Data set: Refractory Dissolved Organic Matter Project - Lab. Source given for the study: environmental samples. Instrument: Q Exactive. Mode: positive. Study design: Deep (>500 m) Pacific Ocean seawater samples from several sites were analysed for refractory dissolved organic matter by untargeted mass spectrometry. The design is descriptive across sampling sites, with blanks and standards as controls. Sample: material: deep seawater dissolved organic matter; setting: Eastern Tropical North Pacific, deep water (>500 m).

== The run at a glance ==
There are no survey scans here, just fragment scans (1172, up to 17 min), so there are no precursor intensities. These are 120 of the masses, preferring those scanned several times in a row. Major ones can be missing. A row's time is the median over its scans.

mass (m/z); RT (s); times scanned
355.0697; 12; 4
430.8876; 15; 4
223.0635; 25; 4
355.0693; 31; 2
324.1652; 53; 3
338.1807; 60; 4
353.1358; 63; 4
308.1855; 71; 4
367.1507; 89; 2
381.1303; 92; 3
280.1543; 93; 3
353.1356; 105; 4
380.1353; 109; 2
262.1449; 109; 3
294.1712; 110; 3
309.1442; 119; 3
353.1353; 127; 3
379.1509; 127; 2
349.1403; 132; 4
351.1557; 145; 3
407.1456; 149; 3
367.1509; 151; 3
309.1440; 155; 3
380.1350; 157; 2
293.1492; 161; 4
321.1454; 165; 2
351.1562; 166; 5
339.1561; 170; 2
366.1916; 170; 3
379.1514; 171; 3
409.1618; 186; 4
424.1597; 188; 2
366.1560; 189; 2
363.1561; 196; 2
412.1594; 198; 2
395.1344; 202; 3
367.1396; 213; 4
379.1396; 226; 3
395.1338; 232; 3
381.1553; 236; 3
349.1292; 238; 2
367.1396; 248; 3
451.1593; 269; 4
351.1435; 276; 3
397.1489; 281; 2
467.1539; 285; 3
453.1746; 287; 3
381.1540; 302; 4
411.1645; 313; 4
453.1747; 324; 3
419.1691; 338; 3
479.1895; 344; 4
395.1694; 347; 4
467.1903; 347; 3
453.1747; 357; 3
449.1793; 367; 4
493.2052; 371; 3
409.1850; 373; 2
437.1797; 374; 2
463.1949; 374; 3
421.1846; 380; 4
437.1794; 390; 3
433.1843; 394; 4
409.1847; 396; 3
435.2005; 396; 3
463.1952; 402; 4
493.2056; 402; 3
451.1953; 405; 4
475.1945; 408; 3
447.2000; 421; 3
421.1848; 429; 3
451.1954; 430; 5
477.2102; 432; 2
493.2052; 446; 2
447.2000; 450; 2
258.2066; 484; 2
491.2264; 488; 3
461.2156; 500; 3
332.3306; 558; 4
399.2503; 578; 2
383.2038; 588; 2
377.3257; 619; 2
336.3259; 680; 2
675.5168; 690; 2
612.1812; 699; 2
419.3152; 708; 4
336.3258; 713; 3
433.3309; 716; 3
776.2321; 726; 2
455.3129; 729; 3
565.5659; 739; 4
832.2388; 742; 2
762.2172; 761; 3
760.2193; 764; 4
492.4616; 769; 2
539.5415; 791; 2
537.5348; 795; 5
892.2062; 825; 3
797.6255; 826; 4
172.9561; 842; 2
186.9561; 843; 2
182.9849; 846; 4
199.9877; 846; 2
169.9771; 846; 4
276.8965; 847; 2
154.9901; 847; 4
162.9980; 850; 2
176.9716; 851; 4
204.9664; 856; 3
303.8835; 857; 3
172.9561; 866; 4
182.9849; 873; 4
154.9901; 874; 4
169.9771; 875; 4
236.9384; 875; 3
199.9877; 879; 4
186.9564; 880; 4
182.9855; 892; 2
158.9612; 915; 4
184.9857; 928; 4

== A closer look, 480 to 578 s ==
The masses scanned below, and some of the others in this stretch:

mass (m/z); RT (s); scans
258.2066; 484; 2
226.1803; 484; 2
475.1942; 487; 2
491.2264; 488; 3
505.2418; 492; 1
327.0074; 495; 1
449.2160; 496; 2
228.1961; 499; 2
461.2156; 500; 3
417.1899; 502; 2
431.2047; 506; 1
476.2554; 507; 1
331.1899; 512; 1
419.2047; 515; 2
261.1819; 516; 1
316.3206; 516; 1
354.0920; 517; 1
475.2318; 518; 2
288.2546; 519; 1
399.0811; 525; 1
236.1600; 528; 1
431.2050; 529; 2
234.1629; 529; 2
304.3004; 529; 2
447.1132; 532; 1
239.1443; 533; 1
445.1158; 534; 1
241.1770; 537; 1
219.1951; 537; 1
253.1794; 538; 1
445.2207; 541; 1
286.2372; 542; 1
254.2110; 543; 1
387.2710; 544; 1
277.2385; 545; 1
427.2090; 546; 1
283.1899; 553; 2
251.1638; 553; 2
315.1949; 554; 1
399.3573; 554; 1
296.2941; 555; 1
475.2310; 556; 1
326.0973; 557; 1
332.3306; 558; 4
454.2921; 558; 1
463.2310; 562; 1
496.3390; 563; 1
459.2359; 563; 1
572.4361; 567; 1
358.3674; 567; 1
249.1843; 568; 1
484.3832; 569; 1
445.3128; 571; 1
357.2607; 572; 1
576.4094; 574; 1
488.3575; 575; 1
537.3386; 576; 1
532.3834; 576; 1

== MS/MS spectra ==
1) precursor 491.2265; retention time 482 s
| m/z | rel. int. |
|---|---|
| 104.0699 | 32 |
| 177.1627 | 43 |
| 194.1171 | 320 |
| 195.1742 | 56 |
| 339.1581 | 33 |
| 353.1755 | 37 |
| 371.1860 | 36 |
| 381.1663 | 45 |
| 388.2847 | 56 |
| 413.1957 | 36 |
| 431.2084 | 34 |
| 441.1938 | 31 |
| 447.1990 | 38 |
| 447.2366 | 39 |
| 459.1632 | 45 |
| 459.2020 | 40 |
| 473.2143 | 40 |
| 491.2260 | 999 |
Tentative composition C26H35O9+. This scan alone may not settle the call.

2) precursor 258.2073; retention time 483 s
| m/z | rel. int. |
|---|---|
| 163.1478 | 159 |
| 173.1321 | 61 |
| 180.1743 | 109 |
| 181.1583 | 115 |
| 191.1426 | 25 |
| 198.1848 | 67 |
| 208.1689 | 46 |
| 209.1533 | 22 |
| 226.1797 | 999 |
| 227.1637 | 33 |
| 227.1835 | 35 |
C14H28NO3+; most likely C14H27NO3 as [M+H]+. No structure assigned. Likely class: Fatty Acyls.
Possible structures for C14H27NO3 [M+H]+ (probability):
- COC(=O)CCCCCCCCCCCC(N)=O (in silico): 0.09
- 14-amino-14-oxotetradecanoic acid, NC(=O)CCCCCCCCCCCCC(=O)O (in silico): 0.03
- not listed: 0.88
Annotated peaks:
- m/z 226.1797 C13H24NO2+
- m/z 208.1689 C13H22NO+
- m/z 198.1848 C12H24NO+
- m/z 181.1583 C12H21O+
- m/z 180.1743 C12H22N+
- m/z 173.1321 C13H17+
- m/z 163.1478 C12H19+

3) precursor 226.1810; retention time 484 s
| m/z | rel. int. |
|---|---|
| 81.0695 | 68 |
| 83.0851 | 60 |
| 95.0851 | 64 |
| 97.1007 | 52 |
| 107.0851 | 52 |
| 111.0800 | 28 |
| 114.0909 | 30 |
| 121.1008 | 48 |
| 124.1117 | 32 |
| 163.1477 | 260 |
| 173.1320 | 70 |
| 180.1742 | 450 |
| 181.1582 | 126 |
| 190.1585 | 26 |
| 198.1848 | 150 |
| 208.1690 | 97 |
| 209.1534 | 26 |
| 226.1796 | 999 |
The ion is C13H24NO2+.
Annotated peaks:
- m/z 226.1796 C13H24NO2+ (precursor)
- m/z 209.1534 C13H21O2+
- m/z 208.1690 C13H22NO+
- m/z 198.1848 C12H24NO+
- m/z 190.1585 C13H20N+
- m/z 181.1582 C12H21O+
- m/z 180.1742 C12H22N+
- m/z 173.1320 C13H17+
- m/z 163.1477 C12H19+
- m/z 124.1117 C8H14N+
- m/z 121.1008 C9H13+
- m/z 114.0909 C6H12NO+
- m/z 111.0800 C7H11O+
- m/z 107.0851 C8H11+
- m/z 97.1007 C7H13+
- m/z 95.0851 C7H11+
- m/z 83.0851 C6H11+
- m/z 81.0695 C6H9+

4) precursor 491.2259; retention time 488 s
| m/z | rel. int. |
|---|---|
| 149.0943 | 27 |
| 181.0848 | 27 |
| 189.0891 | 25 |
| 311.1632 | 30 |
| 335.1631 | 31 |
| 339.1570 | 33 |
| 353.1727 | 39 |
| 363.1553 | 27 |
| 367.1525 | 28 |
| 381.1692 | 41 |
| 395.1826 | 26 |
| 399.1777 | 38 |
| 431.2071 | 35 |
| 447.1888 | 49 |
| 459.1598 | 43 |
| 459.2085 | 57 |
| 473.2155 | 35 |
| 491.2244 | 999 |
Tentative composition C26H35O9+.

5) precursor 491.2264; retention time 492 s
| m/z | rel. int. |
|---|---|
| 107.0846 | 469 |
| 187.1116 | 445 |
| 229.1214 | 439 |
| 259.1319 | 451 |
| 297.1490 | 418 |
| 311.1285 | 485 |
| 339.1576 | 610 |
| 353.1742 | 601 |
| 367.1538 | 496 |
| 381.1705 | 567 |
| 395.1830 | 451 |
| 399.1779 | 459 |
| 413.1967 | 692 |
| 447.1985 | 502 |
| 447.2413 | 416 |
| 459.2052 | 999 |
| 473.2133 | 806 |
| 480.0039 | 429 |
Tentative composition C26H35O9+.

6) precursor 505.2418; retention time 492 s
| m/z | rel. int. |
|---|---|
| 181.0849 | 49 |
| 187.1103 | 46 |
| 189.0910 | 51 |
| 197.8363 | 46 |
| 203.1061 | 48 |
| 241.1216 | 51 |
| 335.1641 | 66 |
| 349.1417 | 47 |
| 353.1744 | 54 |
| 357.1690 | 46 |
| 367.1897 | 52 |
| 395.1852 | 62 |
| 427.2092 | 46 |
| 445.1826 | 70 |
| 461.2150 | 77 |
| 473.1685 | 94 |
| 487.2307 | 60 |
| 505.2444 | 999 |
Tentative composition C27H37O9+.
Annotated peaks:
- m/z 505.2444 C27H37O9+ (precursor)
- m/z 487.2307 C27H35O8+
- m/z 461.2150 C25H33O8+
- m/z 445.1826 C24H29O8+
- m/z 427.2092 C25H31O6+
- m/z 395.1852 C24H27O5+
- m/z 367.1897 C23H27O4+
- m/z 357.1690 C21H25O5+
- m/z 353.1744 C22H25O4+
- m/z 241.1216 C16H17O2+
- m/z 203.1061 C13H15O2+
- m/z 189.0910 C12H13O2+
- m/z 187.1103 C13H15O+
- m/z 181.0849 C10H13O3+

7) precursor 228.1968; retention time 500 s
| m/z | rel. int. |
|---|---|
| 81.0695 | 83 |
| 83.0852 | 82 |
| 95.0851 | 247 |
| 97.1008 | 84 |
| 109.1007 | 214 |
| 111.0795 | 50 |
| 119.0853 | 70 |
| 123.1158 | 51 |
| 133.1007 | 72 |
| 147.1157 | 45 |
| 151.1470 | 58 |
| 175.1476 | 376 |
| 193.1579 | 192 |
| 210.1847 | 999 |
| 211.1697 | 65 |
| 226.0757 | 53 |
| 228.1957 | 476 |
C13H26NO2+; most likely C13H25NO2 as [M+H]+. No structure assigned. Likely class: Fatty Acyls.
Possible structures for C13H25NO2 [M+H]+ (probability):
- 13-aminotridec-8-enoic acid, NCCCCC=CCCCCCCC(=O)O: 0.31
- not listed: 0.69
Annotated peaks:
- m/z 228.1957 C13H26NO2+ (precursor)
- m/z 210.1847 C13H24NO+
- m/z 193.1579 C13H21O+
- m/z 175.1476 C13H19+
- m/z 151.1470 C11H19+
- m/z 147.1157 C11H15+
- m/z 133.1007 C10H13+
- m/z 123.1158 C9H15+
- m/z 119.0853 C9H11+
- m/z 111.0795 C7H11O+
- m/z 109.1007 C8H13+
- m/z 97.1008 C7H13+
- m/z 95.0851 C7H11+
- m/z 83.0852 C6H11+
- m/z 81.0695 C6H9+

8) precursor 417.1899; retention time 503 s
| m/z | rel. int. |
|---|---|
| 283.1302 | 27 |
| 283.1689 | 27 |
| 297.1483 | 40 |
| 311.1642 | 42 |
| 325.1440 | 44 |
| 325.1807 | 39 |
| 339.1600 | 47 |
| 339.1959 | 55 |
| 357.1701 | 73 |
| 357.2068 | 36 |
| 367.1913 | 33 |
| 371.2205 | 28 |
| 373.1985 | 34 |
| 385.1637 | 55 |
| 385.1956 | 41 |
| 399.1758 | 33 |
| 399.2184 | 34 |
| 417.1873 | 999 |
Losses from the precursor: CH4O to 385.1637, CO2 to 373.1985. No confident formula. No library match.

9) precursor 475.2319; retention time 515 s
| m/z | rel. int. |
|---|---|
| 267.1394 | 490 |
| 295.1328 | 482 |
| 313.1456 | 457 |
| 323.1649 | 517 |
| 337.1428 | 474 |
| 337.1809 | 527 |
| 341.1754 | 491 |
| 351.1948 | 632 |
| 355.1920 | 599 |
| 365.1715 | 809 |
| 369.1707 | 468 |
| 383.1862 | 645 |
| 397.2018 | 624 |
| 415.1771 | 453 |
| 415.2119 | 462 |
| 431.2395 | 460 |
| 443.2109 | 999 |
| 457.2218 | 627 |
The ion is C26H35O8+.
Annotated peaks:
- m/z 457.2218 C26H33O7+
- m/z 431.2395 C25H35O6+
- m/z 415.2119 C24H31O6+
- m/z 351.1948 C23H27O3+
- m/z 295.1328 C19H19O3+

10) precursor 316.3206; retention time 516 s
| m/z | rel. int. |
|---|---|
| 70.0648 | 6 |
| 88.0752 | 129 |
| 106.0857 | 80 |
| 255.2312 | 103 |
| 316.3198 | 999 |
The ion is C19H42NO2+. Likely class: Fatty Acyls.

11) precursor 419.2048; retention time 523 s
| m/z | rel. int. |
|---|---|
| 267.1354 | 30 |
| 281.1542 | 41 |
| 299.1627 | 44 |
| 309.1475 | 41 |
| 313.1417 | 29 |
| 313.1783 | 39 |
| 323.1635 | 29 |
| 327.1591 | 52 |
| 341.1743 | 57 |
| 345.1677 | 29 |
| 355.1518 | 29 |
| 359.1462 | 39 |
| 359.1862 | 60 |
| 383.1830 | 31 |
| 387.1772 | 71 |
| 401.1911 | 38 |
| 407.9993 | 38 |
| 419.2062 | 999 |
Tentative composition C23H31O7+. This scan alone may not settle the call.
Possible structures for C23H30O7 [M+H]+ (probability):
- CCOC1CC(C(=O)OC)C2(C)CCC3C(=O)OC(c4ccoc4)CC3(C)C2C1=O: 0.11
- not listed: 0.89
Annotated peaks:
- m/z 419.2062 C23H31O7+ (precursor)
- m/z 383.1830 C23H27O5+
- m/z 359.1462 C20H23O6+
- m/z 355.1518 C21H23O5+
- m/z 345.1677 C20H25O5+
- m/z 341.1743 C21H25O4+
- m/z 327.1591 C20H23O4+
- m/z 323.1635 C21H23O3+
- m/z 313.1783 C20H25O3+
- m/z 313.1417 C19H21O4+
- m/z 309.1475 C20H21O3+
- m/z 299.1627 C19H23O3+

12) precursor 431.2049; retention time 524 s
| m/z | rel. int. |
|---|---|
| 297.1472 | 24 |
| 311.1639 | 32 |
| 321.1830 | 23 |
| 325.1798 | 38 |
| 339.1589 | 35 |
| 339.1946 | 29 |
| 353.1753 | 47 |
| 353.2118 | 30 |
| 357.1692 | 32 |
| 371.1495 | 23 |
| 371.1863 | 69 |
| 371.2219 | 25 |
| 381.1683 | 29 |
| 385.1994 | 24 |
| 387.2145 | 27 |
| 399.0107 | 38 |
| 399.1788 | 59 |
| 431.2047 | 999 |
Tentative composition C24H31O7+. This scan alone may not settle the call.
Annotated peaks:
- m/z 431.2047 C24H31O7+ (precursor)
- m/z 399.1788 C23H27O6+
- m/z 387.2145 C23H31O5+
- m/z 385.1994 C23H29O5+
- m/z 381.1683 C23H25O5+
- m/z 357.1692 C21H25O5+
- m/z 339.1946 C22H27O3+
- m/z 339.1589 C21H23O4+
- m/z 325.1798 C21H25O3+
- m/z 321.1830 C22H25O2+
- m/z 311.1639 C20H23O3+
- m/z 297.1472 C19H21O3+

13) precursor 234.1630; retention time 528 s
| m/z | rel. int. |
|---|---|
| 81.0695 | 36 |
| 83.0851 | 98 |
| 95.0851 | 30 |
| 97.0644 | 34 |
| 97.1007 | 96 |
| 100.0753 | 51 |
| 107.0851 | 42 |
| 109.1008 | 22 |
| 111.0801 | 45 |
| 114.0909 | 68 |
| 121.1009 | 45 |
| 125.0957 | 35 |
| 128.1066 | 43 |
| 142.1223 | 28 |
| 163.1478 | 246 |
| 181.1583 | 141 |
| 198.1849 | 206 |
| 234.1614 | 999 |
Fragments with one fitting formula: 163.1478 C12H19+, 142.1223 C8H16NO+, 128.1066 C7H14NO+, 114.0909 C6H12NO+, 100.0753 C5H10NO+, 97.1007 C7H13+, 83.0851 C6H11+. No confident formula. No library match.

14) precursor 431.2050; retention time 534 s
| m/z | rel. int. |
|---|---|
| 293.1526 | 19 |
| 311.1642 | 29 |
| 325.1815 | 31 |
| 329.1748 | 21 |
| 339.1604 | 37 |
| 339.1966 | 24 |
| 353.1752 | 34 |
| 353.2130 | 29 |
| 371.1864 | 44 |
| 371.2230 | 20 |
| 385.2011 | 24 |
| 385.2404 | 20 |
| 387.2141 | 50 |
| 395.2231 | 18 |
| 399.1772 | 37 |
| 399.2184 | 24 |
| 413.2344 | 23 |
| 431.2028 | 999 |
The ion is C24H31O7+. This scan alone may not settle the call.

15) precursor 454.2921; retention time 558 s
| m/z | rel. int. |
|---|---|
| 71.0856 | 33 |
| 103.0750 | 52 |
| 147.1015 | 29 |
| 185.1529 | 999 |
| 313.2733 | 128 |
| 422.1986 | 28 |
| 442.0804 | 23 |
Tentative composition C21H45NO7P+. Likely class: Glycerophospholipids.
Annotated peaks:
- m/z 313.2733 C19H37O3+
- m/z 185.1529 C11H21O2+
- m/z 103.0750 C5H11O2+

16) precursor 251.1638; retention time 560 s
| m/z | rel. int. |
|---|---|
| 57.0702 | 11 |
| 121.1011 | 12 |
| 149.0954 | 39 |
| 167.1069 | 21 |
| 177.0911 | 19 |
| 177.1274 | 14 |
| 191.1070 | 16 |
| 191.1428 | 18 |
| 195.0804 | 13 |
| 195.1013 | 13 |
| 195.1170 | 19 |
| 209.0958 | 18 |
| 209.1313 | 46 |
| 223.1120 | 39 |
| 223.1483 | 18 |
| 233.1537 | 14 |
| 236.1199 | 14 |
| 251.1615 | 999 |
Losses from the precursor: H2O to 233.1537, C4H8 to 195.1013, C2H4O2 to 191.1428. Fragments with one fitting formula: 149.0954 C10H13O+, 121.1011 C9H13+, 57.0702 C4H9+. No confident formula. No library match.

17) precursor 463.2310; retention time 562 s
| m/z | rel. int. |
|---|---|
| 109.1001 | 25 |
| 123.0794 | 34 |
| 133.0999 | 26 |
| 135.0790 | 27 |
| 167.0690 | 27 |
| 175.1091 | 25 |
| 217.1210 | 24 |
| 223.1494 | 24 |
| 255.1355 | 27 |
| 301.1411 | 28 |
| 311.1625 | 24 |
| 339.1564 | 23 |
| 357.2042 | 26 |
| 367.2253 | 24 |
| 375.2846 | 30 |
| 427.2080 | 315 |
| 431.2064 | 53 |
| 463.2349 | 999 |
Losses from the precursor: 2 H2O to 427.2080. No confident formula. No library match.

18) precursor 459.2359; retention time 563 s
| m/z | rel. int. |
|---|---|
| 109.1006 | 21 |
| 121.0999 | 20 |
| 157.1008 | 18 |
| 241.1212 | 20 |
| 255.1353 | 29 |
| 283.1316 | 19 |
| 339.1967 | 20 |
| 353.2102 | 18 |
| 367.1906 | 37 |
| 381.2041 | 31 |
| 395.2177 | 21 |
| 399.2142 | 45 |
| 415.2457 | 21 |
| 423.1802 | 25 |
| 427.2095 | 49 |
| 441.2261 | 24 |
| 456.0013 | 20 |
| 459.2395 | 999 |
Losses from the precursor: H2O to 441.2261, CH4O to 427.2095, CO2 to 415.2457, C2H4O2 to 399.2142. Fragments with one fitting formula: 157.1008 C12H13+, 109.1006 C8H13+. No confident formula. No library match.

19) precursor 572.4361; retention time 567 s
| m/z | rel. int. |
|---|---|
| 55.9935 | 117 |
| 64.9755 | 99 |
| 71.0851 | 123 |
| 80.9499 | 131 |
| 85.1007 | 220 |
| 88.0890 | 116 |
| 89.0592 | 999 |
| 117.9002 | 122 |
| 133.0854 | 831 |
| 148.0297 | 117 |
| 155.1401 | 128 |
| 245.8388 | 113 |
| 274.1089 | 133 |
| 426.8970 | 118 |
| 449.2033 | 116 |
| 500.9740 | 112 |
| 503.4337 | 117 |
Tentative composition C28H62NO10+.
Possible structures for C28H58O10 [M+NH4]+ (probability):
- CCCCCCCCCCOCCOCCOCCOCCOCCOCCOCCOCCOCCO: 0.35
- not listed: 0.65
Annotated peaks:
- m/z 133.0854 C6H13O3+
- m/z 89.0592 C4H9O2+
- m/z 85.1007 C6H13+
- m/z 71.0851 C5H11+

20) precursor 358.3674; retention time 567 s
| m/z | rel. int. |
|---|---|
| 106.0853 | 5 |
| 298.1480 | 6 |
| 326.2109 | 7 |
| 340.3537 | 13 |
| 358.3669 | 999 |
The ion is C22H48NO2+.

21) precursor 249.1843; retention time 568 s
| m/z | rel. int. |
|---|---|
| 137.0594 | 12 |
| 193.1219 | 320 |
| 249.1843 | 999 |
C16H25O2+; most likely C16H24O2 as [M+H]+. No structure assigned.
Possible structures for C16H24O2 [M+H]+ (probability):
- 3',5'-Bis(tert-butyl)-4'-hydroxyacetophenone, CC(=O)c1cc(C(C)(C)C)c(O)c(C(C)(C)C)c1: 0.33
- not listed: 0.67
Annotated peaks:
- m/z 249.1843 C16H25O2+ (precursor)
- m/z 193.1219 C12H17O2+

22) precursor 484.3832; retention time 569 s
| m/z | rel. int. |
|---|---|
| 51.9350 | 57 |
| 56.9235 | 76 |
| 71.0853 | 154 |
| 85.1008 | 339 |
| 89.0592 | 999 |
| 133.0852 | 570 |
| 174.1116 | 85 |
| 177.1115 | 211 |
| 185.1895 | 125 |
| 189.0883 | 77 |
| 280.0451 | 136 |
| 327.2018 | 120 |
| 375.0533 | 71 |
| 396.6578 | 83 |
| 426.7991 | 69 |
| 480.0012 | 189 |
[M+NH4]+ of C24H50O8; a weak lead is CCCCCCCCCCOCCOCCOCCOCCOCCOCCOCCO or something close to it. Likely class: Organooxygen compounds.
Annotated peaks:
- m/z 185.1895 C12H25O+
- m/z 177.1115 C8H17O4+
- m/z 174.1116 C8H16NO3+
- m/z 133.0852 C6H13O3+
- m/z 89.0592 C4H9O2+
- m/z 85.1008 C6H13+
- m/z 71.0853 C5H11+

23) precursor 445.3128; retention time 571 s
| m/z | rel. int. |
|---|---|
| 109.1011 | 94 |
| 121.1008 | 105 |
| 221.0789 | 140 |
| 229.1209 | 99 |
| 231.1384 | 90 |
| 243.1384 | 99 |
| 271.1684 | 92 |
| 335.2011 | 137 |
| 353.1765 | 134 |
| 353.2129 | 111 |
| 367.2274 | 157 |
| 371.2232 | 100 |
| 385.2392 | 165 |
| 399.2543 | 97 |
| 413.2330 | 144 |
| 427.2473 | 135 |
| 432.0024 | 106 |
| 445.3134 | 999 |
Tentative composition C22H46NaO7+. This ion alone may not settle the call.

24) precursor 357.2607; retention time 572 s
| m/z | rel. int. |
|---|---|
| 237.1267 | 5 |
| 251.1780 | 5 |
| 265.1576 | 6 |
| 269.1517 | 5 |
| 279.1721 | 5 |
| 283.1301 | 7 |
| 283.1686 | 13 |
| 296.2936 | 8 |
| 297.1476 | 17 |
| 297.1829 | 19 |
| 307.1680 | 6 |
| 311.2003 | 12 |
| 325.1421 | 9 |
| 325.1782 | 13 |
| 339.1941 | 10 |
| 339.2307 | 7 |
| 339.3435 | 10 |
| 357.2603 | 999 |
The ion is C18H38NaO5+. This ion alone may not settle the call.

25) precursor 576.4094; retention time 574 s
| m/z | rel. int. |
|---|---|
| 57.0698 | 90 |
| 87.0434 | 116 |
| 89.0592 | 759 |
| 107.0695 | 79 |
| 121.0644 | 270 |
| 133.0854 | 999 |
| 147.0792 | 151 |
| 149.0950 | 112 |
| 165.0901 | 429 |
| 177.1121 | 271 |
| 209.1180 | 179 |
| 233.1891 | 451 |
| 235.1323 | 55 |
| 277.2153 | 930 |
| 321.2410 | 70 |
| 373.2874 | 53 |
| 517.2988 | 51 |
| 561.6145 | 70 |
Tentatively Anapoe-X-114, CC(C)(C)CC(C)(C)c1ccc(OCCOCCOCCOCCOCCOCCOCCOCCO)cc1 (C30H54O9, [M+NH4]+).
Possible structures for C30H54O9 [M+NH4]+ (probability):
- Anapoe-X-114, CC(C)(C)CC(C)(C)c1ccc(OCCOCCOCCOCCOCCOCCOCCOCCO)cc1: 0.51
- CCCCCCCCc1ccc(OCCOCCOCCOCCOCCOCCOCCOCCO)cc1: 0.11
- not listed: 0.38
Annotated peaks:
- m/z 277.2153 C18H29O2+
- m/z 235.1323 C14H19O3+
- m/z 233.1891 C16H25O+
- m/z 177.1121 C8H17O4+
- m/z 165.0901 C10H13O2+
- m/z 149.0950 C10H13O+
- m/z 147.0792 C10H11O+
- m/z 133.0854 C6H13O3+
- m/z 121.0644 C8H9O+
- m/z 107.0695 C4H11O3+
- m/z 89.0592 C4H9O2+
- m/z 87.0434 C4H7O2+
- m/z 57.0698 C4H9+

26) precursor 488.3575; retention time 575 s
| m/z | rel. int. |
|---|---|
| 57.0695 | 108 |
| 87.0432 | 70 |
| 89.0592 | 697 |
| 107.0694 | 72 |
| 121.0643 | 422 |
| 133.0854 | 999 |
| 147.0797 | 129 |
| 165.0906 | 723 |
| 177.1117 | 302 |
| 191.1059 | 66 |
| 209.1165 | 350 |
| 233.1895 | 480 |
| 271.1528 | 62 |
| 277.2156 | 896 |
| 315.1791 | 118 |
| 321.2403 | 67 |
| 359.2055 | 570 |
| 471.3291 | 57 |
Likely CC(C)(C)CC(C)(C)c1ccc(OCCOCCOCCOCCOCCOCCO)cc1 (C26H46O7, [M+NH4]+). Likely class: Benzene and substituted derivatives.
Possible structures for C26H46O7 [M+NH4]+ (probability):
- CC(C)(C)CC(C)(C)c1ccc(OCCOCCOCCOCCOCCOCCO)cc1: 0.71
- not listed: 0.29
Annotated peaks:
- m/z 471.3291 C26H47O7+
- m/z 359.2055 C18H31O7+
- m/z 315.1791 C16H27O6+
- m/z 271.1528 C14H23O5+
- m/z 233.1895 C16H25O+
- m/z 209.1165 C12H17O3+
- m/z 191.1059 C12H15O2+
- m/z 165.0906 C10H13O2+
- m/z 147.0797 C10H11O+
- m/z 121.0643 C8H9O+
- m/z 107.0694 C4H11O3+
- m/z 87.0432 C4H7O2+
- m/z 57.0695 C4H9+

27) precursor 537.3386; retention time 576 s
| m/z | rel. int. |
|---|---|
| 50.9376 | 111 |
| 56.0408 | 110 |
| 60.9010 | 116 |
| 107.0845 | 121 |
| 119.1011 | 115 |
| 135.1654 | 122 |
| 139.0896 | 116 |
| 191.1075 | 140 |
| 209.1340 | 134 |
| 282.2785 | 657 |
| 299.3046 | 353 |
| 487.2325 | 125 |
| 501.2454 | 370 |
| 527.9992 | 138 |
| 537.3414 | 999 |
Tentative composition C28H50NaO8+. This ion alone may not settle the call.

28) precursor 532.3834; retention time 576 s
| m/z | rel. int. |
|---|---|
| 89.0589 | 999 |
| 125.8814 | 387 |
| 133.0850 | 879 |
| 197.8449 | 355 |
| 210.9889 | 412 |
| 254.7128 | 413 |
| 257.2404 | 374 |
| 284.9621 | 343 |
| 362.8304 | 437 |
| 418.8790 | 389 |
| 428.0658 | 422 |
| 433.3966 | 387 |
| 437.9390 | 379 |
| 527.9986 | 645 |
Tentative composition C28H54NO8+.

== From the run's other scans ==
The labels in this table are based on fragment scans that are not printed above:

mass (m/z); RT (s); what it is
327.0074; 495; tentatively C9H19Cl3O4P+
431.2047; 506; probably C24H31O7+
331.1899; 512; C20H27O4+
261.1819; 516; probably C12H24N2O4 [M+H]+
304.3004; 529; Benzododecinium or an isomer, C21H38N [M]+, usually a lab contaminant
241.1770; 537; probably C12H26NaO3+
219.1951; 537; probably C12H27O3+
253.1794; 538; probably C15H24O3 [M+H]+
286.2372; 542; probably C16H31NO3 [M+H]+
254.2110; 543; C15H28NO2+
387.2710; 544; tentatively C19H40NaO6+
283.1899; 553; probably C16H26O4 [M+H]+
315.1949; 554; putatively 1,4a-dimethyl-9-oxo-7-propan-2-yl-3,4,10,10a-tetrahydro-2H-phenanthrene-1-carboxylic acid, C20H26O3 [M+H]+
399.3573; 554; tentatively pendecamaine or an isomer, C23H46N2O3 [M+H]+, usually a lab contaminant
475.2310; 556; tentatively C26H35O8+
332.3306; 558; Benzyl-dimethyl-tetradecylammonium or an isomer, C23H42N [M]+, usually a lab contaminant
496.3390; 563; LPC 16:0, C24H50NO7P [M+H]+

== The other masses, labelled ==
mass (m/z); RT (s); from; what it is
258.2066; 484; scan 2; probably C14H27NO3 [M+H]+
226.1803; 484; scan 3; C13H24NO2+
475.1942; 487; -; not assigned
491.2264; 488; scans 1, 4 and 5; tentatively C26H35O9+
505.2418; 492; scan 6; tentatively C27H37O9+
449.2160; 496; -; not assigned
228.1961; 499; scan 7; probably C13H25NO2 [M+H]+
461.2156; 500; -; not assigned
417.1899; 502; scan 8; not assigned
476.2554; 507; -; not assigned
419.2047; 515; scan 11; tentatively C23H31O7+
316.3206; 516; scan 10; C19H42NO2+
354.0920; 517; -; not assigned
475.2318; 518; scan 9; C26H35O8+
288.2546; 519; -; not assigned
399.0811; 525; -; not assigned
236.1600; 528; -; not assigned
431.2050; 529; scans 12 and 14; tentatively C24H31O7+
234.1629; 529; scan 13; not assigned
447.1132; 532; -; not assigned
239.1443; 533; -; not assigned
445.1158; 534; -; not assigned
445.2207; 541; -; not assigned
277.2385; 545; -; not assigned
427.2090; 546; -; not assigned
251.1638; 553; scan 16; not assigned
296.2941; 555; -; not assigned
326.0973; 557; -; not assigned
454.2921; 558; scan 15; tentatively C21H45NO7P+
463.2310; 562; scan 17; not assigned
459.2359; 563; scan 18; not assigned
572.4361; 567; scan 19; tentatively C28H62NO10+
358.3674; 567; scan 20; probably C22H48NO2+
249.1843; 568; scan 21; probably C16H24O2 [M+H]+
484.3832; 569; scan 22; tentatively CCCCCCCCCCOCCOCCOCCOCCOCCOCCOCCO or an isomer, C24H50O8 [M+NH4]+, usually a lab contaminant
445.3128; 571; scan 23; tentatively C22H46NaO7+
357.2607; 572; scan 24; probably C18H38NaO5+
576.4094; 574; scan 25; tentatively Anapoe-X-114, C30H54O9 [M+NH4]+, usually a lab contaminant
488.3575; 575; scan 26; likely CC(C)(C)CC(C)(C)c1ccc(OCCOCCOCCOCCOCCOCCO)cc1, C26H46O7 [M+NH4]+, usually a lab contaminant
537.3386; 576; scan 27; tentatively C28H50NaO8+
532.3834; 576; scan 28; tentatively C28H54NO8+